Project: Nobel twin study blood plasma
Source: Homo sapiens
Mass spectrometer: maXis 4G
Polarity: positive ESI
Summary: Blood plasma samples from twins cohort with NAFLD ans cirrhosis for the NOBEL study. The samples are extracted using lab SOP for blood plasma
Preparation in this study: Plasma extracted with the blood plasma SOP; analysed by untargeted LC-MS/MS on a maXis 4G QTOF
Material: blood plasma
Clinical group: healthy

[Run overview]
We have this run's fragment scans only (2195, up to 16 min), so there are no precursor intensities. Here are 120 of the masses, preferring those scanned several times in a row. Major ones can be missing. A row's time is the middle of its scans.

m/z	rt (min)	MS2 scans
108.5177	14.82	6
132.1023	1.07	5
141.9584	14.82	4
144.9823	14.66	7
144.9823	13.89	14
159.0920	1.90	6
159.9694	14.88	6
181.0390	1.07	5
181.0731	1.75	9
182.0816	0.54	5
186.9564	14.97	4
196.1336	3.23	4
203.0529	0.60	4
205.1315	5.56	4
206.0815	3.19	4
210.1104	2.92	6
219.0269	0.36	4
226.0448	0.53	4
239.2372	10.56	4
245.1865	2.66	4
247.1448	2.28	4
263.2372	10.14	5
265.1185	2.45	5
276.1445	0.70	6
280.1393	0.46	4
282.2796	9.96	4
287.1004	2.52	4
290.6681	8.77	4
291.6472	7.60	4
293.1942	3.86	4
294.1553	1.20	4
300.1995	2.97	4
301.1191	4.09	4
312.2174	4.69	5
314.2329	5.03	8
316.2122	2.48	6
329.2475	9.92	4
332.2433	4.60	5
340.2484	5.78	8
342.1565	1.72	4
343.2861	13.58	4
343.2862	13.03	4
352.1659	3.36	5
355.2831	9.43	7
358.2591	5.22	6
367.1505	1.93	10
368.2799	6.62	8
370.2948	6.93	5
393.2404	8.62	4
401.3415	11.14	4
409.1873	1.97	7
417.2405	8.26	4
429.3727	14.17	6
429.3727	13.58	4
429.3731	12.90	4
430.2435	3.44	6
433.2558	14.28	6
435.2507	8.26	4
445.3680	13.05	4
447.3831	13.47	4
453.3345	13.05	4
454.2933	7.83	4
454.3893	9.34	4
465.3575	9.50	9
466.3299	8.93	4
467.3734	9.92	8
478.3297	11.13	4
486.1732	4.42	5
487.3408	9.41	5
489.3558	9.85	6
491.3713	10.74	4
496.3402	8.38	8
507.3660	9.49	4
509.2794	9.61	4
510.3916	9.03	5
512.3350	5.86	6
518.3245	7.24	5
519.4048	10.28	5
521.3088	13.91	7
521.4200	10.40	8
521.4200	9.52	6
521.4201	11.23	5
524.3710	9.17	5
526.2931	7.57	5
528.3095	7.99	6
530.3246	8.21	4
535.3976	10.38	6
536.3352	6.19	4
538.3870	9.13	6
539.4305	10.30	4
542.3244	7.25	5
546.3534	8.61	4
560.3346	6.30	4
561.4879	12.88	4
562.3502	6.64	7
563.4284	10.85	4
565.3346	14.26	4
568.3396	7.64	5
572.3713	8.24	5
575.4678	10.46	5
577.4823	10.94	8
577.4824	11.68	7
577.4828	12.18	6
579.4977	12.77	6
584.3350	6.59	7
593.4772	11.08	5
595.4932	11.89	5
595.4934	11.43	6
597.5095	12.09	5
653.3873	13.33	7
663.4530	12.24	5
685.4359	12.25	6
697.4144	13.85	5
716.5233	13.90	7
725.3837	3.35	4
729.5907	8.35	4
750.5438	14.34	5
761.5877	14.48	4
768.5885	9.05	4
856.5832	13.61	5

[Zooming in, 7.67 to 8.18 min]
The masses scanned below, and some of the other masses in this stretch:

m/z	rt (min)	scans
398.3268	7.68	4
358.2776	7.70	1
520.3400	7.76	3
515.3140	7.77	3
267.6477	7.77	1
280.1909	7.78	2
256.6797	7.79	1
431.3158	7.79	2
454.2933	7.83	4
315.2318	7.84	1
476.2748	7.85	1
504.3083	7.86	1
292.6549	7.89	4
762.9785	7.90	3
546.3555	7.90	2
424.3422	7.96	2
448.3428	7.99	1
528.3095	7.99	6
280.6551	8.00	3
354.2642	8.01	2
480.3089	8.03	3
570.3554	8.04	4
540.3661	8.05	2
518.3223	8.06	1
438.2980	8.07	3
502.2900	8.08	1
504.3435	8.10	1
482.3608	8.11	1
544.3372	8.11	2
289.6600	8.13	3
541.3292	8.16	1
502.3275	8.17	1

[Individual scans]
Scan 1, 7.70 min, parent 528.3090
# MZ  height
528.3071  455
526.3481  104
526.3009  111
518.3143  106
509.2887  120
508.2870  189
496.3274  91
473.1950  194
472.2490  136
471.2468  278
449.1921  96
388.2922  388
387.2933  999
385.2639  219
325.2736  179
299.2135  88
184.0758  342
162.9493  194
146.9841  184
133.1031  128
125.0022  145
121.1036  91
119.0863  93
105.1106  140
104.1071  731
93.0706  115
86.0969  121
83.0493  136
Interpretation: Best ion formula, uncertain: C27H47NO7P+.

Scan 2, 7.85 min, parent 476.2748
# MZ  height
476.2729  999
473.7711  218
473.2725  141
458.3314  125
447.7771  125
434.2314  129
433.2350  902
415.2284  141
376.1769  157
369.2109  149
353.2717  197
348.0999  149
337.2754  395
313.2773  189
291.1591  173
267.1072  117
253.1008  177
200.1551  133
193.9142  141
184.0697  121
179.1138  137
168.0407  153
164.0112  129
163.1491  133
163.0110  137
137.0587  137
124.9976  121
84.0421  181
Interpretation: Best ion formula, uncertain: C21H44NNaO7P+.

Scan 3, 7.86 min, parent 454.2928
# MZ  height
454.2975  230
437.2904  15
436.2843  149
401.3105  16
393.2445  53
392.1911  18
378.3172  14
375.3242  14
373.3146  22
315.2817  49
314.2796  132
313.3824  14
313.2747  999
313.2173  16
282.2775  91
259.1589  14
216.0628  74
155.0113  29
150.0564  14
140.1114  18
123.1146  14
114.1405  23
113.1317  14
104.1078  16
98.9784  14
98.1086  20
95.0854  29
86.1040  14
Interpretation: lysophosphatidylethanolamine; LPE 16:0; C21H44NO7P; [M+H]+.
Peak assignments:
- 216.0628: C5H15NO6P+
- 313.2747: C19H37O3+
- 436.2843: C21H43NO6P+ (H2O lost)
- 454.2975: C21H45NO7P+ (precursor)

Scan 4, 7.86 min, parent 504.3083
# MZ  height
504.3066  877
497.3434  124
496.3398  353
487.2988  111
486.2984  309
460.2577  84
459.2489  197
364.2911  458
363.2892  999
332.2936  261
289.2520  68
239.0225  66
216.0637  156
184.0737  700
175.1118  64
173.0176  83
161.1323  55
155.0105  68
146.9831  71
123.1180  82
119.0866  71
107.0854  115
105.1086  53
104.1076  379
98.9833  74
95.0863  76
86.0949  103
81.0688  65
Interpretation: The ion is C25H47NO7P+.
Peak assignments:
- 95.0863: C7H11+
- 98.9833: H4O4P+
- 104.1076: C5H14NO+
- 107.0854: C8H11+
- 155.0105: C3H8O5P+
- 161.1323: C12H17+
- 175.1118: C12H15O+
- 184.0737: C5H15NO4P+
- 216.0637: C5H15NO6P+
- 289.2520: C20H33O+
- 332.2936: C22H38NO+
- 363.2892: C23H39O3+
- 459.2489: C23H40O7P+ (C2H7N lost)
- 486.2984: C25H45NO6P+ (H2O lost)
- 504.3066: C25H47NO7P+ (precursor)

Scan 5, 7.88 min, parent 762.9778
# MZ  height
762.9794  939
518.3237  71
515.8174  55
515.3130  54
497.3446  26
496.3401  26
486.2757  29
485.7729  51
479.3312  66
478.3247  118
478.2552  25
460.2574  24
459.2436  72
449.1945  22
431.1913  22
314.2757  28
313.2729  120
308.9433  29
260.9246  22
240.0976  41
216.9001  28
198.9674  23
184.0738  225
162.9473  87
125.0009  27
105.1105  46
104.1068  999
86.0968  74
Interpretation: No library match. Formula: undetermined. Small ions: 104.1068 C5H14NO+, 86.0968 C5H12N+. Commonly read as 104.1068 (choline), though other structures fit.

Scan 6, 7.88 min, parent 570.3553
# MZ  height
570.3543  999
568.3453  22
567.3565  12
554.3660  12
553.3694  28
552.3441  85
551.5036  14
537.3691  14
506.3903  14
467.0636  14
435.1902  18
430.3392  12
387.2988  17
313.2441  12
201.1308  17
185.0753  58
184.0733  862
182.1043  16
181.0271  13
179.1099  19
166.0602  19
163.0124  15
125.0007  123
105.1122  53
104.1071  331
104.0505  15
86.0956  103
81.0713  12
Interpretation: LPC 22:5, C30H52NO7P, [M+H]+; lysophosphatidylcholine by its class-specific fragments.
Peak assignments:
- 86.0956: C5H12N+
- 104.1071: C5H14NO+
- 125.0007: C2H6O4P+
- 184.0733: C5H15NO4P+
- 552.3441: C30H51NO6P+ (H2O lost)
- 570.3543: C30H53NO7P+ (precursor)

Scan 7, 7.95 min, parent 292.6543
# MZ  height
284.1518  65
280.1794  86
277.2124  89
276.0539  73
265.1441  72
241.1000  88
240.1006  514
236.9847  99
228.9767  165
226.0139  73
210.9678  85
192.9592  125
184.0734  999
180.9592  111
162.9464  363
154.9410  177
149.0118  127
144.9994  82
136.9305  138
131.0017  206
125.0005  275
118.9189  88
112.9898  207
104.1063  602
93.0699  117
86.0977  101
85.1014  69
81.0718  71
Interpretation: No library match. Formula: undetermined. Small ions: 85.1014 C6H13+.

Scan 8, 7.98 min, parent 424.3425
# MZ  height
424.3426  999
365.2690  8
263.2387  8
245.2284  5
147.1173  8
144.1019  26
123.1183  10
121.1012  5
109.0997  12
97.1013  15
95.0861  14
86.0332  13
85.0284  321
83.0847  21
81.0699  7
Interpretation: The ion is C25H46NO4+.
Peak assignments:
- 83.0847: C6H11+
- 85.0284: C4H5O2+
- 95.0861: C7H11+
- 97.1013: C7H13+
- 144.1019: C7H14NO2+
- 424.3426: C25H46NO4+ (precursor)

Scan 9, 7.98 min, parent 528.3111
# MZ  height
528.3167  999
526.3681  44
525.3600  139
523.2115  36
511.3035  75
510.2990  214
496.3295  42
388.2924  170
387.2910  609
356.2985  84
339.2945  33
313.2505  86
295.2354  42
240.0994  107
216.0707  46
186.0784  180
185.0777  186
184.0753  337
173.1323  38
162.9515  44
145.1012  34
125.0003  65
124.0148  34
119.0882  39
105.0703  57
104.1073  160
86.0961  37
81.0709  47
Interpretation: The ion is best explained as C27H47NO7P+.
Peak assignments:
- 81.0709: C6H9+
- 86.0961: C5H12N+
- 104.1073: C5H14NO+
- 105.0703: C8H9+
- 125.0003: C2H6O4P+
- 145.1012: C11H13+
- 173.1323: C13H17+
- 184.0753: C12H10NO+
- 240.0994: C8H19NO5P+
- 387.2910: C25H39O3+
- 510.2990: C27H45NO6P+ (H2O lost)

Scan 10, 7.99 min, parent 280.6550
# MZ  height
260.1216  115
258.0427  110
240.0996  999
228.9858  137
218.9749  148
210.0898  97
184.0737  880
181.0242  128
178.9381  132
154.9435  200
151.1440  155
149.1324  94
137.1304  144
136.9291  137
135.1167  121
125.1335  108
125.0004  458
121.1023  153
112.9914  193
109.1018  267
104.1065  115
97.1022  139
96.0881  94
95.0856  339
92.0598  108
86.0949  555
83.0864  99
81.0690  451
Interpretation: Reads as inorganic or metal-containing ion. This scan alone may not settle the call.

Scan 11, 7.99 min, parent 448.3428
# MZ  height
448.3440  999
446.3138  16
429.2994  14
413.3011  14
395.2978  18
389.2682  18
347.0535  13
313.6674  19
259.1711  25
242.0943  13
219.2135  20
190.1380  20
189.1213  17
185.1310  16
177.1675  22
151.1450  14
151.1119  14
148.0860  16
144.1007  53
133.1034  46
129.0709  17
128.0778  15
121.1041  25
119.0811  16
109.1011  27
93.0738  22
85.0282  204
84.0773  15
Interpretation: Level 3: CAR 20:4 | C27H45NO4 | [M+H]+. The chain is known only by its carbons and double bonds.
Peak assignments:
- 85.0282: C4H5O2+
- 109.1011: C8H13+
- 129.0709: C10H9+
- 151.1119: C10H15O+
- 389.2682: C24H37O4+ (C3H9N lost)
- 448.3440: C27H46NO4+ (precursor)

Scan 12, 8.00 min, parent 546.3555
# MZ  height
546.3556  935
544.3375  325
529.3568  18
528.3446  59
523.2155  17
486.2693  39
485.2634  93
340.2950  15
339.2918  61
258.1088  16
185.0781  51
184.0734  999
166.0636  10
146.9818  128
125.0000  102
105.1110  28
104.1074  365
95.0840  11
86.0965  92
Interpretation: Probably LPC 20:3, C28H52NO7P, as [M+H]+.
Peak assignments:
- 86.0965: C5H12N+
- 104.1074: C5H14NO+
- 125.0000: C2H6O4P+
- 184.0734: C5H15NO4P+
- 528.3446: C28H51NO6P+ (H2O lost)
- 546.3556: C28H53NO7P+ (precursor)

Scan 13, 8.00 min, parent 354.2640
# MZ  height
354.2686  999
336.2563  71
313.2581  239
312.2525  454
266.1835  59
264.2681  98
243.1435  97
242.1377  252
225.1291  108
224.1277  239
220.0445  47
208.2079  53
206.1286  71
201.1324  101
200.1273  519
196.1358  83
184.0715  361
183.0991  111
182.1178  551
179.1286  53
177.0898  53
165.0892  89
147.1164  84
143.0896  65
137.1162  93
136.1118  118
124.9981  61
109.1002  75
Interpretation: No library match. Ranked ion formulas (unconfirmed): C20H36NO4+ 0.92. The first would be C20H35NO4 as [M+H]+. Under C20H36NO4+: fragment formulas: 312.2525 C18H34NO3+, 264.2681 C18H34N+, 242.1377 C12H20NO4+, 224.1277 C12H18NO3+, 200.1273 C10H18NO3+, 182.1178 C10H16NO2+, 179.1286 C8H19O4+, 147.1164 C11H15+, 136.1118 C9H14N+. Mass differences fit C2H2O to 312.2525.

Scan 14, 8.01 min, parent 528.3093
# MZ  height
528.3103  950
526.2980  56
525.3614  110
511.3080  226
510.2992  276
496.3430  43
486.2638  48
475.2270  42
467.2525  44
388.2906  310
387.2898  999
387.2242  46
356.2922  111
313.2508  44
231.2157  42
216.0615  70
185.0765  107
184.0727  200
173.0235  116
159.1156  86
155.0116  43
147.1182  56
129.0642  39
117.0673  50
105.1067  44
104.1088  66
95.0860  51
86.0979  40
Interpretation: The ion is C27H47NO7P+. Class: Glycerophospholipids.
Peak assignments:
- 95.0860: C7H11+
- 184.0727: C5H15NO4P+
- 387.2898: C25H39O3+
- 486.2638: C24H41NO7P+ (C3H6 lost)
- 510.2992: C27H45NO6P+ (H2O lost)
- 511.3080: C27H46NO6P+•
- 528.3103: C27H47NO7P+ (precursor)

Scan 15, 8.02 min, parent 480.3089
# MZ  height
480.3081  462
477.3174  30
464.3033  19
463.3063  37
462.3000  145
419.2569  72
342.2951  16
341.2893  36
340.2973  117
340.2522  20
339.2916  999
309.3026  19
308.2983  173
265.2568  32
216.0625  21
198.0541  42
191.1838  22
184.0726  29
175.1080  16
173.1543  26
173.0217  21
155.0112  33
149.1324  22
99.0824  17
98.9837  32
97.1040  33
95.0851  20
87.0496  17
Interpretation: [M+H]+ of LPE 18:1, C23H46NO7P (rule-based lipid annotation).
Peak assignments:
- 419.2569: C21H40O6P+ (C2H7NO lost)
- 462.3000: C23H45NO6P+ (H2O lost)
- 480.3081: C23H47NO7P+ (precursor)

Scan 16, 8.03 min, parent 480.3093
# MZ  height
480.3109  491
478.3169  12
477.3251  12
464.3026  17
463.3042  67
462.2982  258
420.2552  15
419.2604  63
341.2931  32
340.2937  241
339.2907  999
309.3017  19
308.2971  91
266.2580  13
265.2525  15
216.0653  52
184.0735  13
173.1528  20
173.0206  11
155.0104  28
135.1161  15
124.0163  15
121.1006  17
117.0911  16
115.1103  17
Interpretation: Lipid: LPE 18:1 (C23H46NO7P, [M+H]+). Double-bond position and branching are not determined.
Peak assignments:
- 339.2907: C21H39O3+
- 462.2982: C23H45NO6P+ (H2O lost)
- 480.3109: C23H47NO7P+ (precursor)

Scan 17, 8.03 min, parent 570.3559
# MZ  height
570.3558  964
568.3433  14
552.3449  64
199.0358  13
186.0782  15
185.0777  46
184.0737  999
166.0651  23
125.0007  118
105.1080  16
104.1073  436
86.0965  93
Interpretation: Fragments are those of a lysophosphatidylcholine. Mass fits LPC 22:5, C30H52NO7P, as [M+H]+.
Peak assignments:
- 86.0965: C5H12N+
- 104.1073: C5H14NO+
- 125.0007: C2H6O4P+
- 184.0737: C5H15NO4P+
- 552.3449: C30H51NO6P+ (H2O lost)
- 570.3558: C30H53NO7P+ (precursor)

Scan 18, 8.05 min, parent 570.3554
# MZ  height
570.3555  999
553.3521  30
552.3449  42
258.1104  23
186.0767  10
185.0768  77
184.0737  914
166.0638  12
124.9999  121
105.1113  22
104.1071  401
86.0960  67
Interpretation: lysophosphatidylcholine; LPC 22:5; C30H52NO7P; [M+H]+.
Peak assignments:
- 86.0960: C5H12N+
- 104.1071: C5H14NO+
- 124.9999: C2H6O4P+
- 184.0737: C5H15NO4P+
- 552.3449: C30H51NO6P+ (H2O lost)
- 570.3555: C30H53NO7P+ (precursor)

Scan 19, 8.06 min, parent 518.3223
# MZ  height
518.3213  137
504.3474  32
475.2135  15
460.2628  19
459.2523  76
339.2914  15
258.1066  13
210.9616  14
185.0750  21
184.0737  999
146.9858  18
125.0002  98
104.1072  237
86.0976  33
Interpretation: Ion C26H49NO7P+, likely [M+H]+ of C26H48NO7P; structure open.
Peak assignments:
- 104.1072: C5H14NO+
- 125.0002: C2H6O4P+
- 184.0737: C5H15NO4P+
- 459.2523: C23H40O7P+ (C3H9N lost)
- 518.3213: C26H49NO7P+ (precursor)

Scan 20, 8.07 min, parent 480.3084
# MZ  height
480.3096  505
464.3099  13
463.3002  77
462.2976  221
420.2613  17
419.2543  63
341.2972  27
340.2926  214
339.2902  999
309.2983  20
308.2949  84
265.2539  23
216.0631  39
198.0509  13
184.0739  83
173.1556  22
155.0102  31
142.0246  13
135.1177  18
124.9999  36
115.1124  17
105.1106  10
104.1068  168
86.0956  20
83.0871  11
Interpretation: The ion is C23H47NO7P+.
Peak assignments:
- 104.1068: C5H14NO+
- 184.0739: C5H15NO4P+
- 308.2949: C20H38NO+
- 339.2902: C21H39O3+
- 419.2543: C21H40O6P+ (C2H7NO lost)
- 462.2976: C23H45NO6P+ (H2O lost)
- 480.3096: C23H47NO7P+ (precursor)

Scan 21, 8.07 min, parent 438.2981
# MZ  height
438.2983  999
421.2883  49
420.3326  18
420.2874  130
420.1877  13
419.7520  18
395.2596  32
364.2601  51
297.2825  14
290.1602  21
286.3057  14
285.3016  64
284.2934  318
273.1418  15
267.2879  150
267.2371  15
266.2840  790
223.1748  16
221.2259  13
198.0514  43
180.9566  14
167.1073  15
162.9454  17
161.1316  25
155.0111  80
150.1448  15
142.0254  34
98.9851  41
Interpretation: Ion C21H45NO6P+, likely [M+H]+ of C21H44NO6P; structure open.
Peak assignments:
- 98.9851: H4O4P+
- 155.0111: C3H8O5P+
- 266.2840: C18H36N+
- 364.2601: C18H39NO4P+ (C3H6O2 lost)
- 420.2874: C21H43NO5P+ (H2O lost)
- 438.2983: C21H45NO6P+ (precursor)

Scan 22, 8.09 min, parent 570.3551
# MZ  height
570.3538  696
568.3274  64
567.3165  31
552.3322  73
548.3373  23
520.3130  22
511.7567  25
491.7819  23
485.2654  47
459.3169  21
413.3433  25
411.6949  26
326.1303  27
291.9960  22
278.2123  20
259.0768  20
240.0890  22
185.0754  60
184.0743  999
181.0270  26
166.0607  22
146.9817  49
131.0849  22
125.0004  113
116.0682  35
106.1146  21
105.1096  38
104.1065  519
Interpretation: Ion C30H53NO7P+, likely [M+H]+ of C30H52NO7P; structure open.
Peak assignments:
- 104.1065: C5H14NO+
- 125.0004: C2H6O4P+
- 184.0743: C5H15NO4P+
- 485.2654: C25H42O7P+ (C5H11N lost)
- 570.3538: C30H53NO7P+ (precursor)

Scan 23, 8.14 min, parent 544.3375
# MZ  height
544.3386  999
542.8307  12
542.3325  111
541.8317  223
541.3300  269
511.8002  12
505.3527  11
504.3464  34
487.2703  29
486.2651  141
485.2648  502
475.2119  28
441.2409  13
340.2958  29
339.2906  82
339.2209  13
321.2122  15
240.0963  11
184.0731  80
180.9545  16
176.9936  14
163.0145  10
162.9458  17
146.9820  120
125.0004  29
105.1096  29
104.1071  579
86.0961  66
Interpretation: Ion C26H52NNaO7P+, likely [M+Na]+ of C26H52NO7P; structure open.
Peak assignments:
- 86.0961: C5H12N+
- 104.1071: C5H14NO+
- 146.9820: C2H5NaO4P+
- 339.2906: C21H39O3+
- 485.2648: C23H43NaO7P+ (C3H9N lost)
- 504.3464: C26H51NO6P+ (HNaO lost)
- 544.3386: C26H52NNaO7P+ (precursor)

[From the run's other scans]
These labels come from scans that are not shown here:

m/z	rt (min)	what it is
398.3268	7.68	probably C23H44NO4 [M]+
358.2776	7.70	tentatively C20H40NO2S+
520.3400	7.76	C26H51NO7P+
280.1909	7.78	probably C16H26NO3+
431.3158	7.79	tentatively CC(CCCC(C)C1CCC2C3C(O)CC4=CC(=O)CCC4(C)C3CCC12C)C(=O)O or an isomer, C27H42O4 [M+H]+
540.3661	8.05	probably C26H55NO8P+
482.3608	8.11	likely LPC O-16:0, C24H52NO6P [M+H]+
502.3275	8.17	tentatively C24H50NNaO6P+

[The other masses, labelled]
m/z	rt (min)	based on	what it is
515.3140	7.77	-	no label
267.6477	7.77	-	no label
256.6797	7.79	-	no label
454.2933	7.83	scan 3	LPE 16:0, C21H44NO7P [M+H]+
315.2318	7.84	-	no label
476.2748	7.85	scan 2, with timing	probably [M+Na]+ of the molecule that gives 454.2933 (LPE 16:0)
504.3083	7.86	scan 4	C25H47NO7P+
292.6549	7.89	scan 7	no label
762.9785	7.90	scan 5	no label
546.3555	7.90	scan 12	likely LPC 20:3, C28H52NO7P [M+H]+
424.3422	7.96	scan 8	C25H46NO4+
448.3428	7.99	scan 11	CAR 20:4, C27H45NO4 [M+H]+
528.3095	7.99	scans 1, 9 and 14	tentatively C27H47NO7P+
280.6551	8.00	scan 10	probably an inorganic or metal-containing ion
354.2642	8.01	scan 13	no label
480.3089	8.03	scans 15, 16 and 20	LPE 18:1, C23H46NO7P [M+H]+
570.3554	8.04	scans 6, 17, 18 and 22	LPC 22:5, C30H52NO7P [M+H]+
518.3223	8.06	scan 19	probably C26H48NO7P [M+H]+
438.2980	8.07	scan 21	probably C21H44NO6P [M+H]+
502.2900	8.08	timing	probably [M+Na]+ of the molecule that gives 480.3089 (LPE 18:1)
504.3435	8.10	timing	probably [M+Na]+ of the molecule that gives 482.3608 (likely LPC O-16:0)
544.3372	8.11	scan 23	probably C26H52NO7P [M+Na]+
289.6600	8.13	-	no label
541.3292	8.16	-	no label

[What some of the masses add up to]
- At 7.83 min, 2 masses probably come from one molecule, LPE 16:0 (C21H44NO7P): 454.2933 [M+H]+ and 476.2748 [M+Na]+.
- At 8.03 min, 2 masses probably come from one molecule, LPE 18:1 (C23H46NO7P): 480.3089 [M+H]+ and 502.2900 [M+Na]+.
- At 8.11 min, 2 masses probably come from one molecule, likely LPC O-16:0 (C24H52NO6P): 482.3608 [M+H]+ and 504.3435 [M+Na]+.